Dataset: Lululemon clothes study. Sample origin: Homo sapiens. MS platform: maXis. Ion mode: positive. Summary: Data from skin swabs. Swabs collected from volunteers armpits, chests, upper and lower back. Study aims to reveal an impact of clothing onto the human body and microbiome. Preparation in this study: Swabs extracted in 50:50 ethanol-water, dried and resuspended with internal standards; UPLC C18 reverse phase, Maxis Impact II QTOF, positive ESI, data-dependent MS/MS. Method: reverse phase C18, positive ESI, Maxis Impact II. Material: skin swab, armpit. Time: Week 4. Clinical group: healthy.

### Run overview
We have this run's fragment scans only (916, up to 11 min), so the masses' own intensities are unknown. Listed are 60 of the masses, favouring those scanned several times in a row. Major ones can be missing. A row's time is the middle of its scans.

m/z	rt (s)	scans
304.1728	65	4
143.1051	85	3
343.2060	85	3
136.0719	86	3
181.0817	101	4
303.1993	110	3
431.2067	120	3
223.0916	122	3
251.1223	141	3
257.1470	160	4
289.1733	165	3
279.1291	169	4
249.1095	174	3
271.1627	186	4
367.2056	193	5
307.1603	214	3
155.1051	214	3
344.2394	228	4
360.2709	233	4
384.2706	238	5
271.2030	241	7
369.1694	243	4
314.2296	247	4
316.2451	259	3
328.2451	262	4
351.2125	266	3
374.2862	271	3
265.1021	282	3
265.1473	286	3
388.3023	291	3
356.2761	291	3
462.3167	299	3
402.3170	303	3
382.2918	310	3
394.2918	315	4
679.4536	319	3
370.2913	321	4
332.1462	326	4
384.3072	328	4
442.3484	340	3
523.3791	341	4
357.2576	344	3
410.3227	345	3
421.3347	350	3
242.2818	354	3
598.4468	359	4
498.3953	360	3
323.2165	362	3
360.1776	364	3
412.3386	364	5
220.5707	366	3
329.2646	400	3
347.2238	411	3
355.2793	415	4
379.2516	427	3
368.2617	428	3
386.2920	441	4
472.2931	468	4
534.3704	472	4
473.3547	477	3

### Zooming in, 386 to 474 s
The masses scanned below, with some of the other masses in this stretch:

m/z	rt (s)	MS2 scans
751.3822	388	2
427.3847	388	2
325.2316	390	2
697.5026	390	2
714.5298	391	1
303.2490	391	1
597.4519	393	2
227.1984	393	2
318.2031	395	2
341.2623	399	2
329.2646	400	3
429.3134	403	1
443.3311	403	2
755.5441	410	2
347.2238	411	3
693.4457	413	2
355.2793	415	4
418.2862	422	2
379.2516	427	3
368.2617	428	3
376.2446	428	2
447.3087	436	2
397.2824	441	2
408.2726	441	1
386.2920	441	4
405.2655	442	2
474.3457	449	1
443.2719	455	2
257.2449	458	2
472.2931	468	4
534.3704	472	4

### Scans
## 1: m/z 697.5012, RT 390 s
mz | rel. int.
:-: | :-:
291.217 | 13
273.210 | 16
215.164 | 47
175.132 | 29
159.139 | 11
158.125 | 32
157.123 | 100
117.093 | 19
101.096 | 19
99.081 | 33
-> Tentative composition C36H73O12+. Another ion of the same compound would help confirm this.
Peaks: 99.081 C6H11O+; 101.096 C6H13O+; 157.123 C9H17O2+; 159.139 C9H19O2+; 175.132 C9H19O3+; 215.164 C12H23O3+; 291.217 C15H31O5+

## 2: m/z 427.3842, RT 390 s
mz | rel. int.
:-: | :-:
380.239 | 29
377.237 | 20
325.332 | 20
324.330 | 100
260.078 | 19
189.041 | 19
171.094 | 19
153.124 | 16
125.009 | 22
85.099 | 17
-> The ion is C25H51N2O3+. A better scan would help confirm this. Some main peaks are unassigned, so the spectrum may be mixed.

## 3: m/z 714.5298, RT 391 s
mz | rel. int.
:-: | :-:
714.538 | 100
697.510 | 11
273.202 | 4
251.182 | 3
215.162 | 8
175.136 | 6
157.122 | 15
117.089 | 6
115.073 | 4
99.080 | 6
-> Tentative composition C36H76NO12+. Another ion of the same compound would help confirm this.
Peaks: 99.080 C6H11O+; 157.122 C9H17O2+; 215.162 C12H23O3+; 251.182 C19H23+; 697.510 C36H73O12+ (loss of NH3); 714.538 C36H76NO12+ (precursor)

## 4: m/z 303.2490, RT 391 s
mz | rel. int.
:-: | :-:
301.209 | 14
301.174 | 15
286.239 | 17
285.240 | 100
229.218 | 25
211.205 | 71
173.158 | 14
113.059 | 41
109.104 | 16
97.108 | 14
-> A weak lead: MG 14:0, C17H34O4, [M+H]+. A better scan would help confirm this.
Peaks: 113.059 C6H9O2+; 211.205 C14H27O+ (loss of C3H8O3); 229.218 C14H29O2+ (loss of C3H6O2); 285.240 C17H33O3+ (loss of H2O)

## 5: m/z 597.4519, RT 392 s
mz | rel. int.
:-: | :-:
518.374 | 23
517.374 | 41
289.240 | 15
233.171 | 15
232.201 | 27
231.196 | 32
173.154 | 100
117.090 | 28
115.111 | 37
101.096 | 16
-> Tentative composition C31H65O10+. A better scan would help confirm this.
Structure candidates for C31H64O10 [M+H]+, most likely first: CCCCOCC(C)OCC(C)OCC(C)OCC(C)OCC(C)OCC(C)OCC(C)OCC(C)OCC(C)O 0.17; CCCCOC(C)COC(C)COC(C)COC(C)COC(C)COC(C)COC(C)COC(C)COC(C)CO 0.14; COCCOCC(C)OCC(C)OCC(C)OCC(C)OCC(C)OCC(C)OCC(C)OCC(C)OCC(C)C 0.03; something else 0.66
Peaks: 101.096 C6H13O+; 115.111 C7H15O+; 117.090 C6H13O2+; 173.154 C10H21O2+; 231.196 C13H27O3+; 289.240 C16H33O4+; 517.374 C28H53O8+

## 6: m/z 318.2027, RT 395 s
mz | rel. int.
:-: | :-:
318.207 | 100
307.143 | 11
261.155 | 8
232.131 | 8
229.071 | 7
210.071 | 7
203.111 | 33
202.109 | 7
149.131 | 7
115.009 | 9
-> Tentative composition C19H28NO3+. A better scan would help confirm this.

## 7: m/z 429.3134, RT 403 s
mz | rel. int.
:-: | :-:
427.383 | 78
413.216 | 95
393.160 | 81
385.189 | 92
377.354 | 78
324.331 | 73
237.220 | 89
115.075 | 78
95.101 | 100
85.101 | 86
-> Tentative composition C22H46NaO6+. Another ion of the same compound would help confirm this.

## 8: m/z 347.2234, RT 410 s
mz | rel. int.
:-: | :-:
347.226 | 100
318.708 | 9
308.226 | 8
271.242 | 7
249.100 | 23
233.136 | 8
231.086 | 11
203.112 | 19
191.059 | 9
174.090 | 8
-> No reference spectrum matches. No confident formula.

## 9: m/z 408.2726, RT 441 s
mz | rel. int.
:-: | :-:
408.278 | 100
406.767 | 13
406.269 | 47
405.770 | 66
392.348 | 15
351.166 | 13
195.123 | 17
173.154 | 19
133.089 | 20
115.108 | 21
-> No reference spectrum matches. No confident formula.

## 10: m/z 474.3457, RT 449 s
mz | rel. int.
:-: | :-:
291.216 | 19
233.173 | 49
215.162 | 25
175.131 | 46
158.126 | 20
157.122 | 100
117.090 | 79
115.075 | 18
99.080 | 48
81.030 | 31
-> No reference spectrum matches. No confident formula.

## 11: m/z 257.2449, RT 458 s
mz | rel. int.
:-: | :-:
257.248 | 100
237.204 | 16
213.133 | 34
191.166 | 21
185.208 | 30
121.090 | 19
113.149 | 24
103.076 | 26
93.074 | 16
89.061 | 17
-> Tentative composition C16H33O2+. A better scan would help confirm this. Some main peaks are unassigned, so the spectrum may be mixed.

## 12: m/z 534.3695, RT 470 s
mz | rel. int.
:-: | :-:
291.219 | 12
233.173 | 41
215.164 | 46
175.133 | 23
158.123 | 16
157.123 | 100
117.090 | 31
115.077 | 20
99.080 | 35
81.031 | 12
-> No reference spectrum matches. Formula candidates: C33H48N3O3+, score 0.10. Fragments with one fitting formula: 115.077 C6H11O2+.

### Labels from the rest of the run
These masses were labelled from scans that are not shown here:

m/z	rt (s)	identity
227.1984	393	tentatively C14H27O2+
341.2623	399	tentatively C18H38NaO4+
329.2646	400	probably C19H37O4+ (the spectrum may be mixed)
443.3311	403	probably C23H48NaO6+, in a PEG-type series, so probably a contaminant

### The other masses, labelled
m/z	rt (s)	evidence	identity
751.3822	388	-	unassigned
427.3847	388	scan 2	probably C25H51N2O3+ (the spectrum may be mixed)
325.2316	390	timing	probably [M+Na]+ of the molecule that gives 303.2490 (tentatively MG 14:0)
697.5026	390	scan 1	tentatively C36H73O12+
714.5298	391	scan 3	tentatively C36H76NO12+
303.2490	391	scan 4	tentatively MG 14:0, C17H34O4 [M+H]+
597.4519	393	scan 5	tentatively C31H65O10+
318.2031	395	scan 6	tentatively C19H28NO3+
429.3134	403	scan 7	tentatively C22H46NaO6+
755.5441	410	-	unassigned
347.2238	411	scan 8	unassigned
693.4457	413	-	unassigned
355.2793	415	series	probably a PEG-type polymer or detergent, in a series 44.026 Da apart in neutral mass
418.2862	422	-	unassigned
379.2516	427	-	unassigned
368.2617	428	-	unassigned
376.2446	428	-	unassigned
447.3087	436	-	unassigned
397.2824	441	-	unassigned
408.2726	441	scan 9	unassigned
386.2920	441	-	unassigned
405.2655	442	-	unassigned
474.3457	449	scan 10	unassigned
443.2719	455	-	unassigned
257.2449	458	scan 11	tentatively C16H33O2+ (the spectrum may be mixed)
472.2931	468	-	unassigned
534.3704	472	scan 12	unassigned

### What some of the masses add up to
- At 391 s, 2 masses probably come from one molecule, tentatively MG 14:0 (C17H34O4): 303.2490 [M+H]+ and 325.2316 [M+Na]+.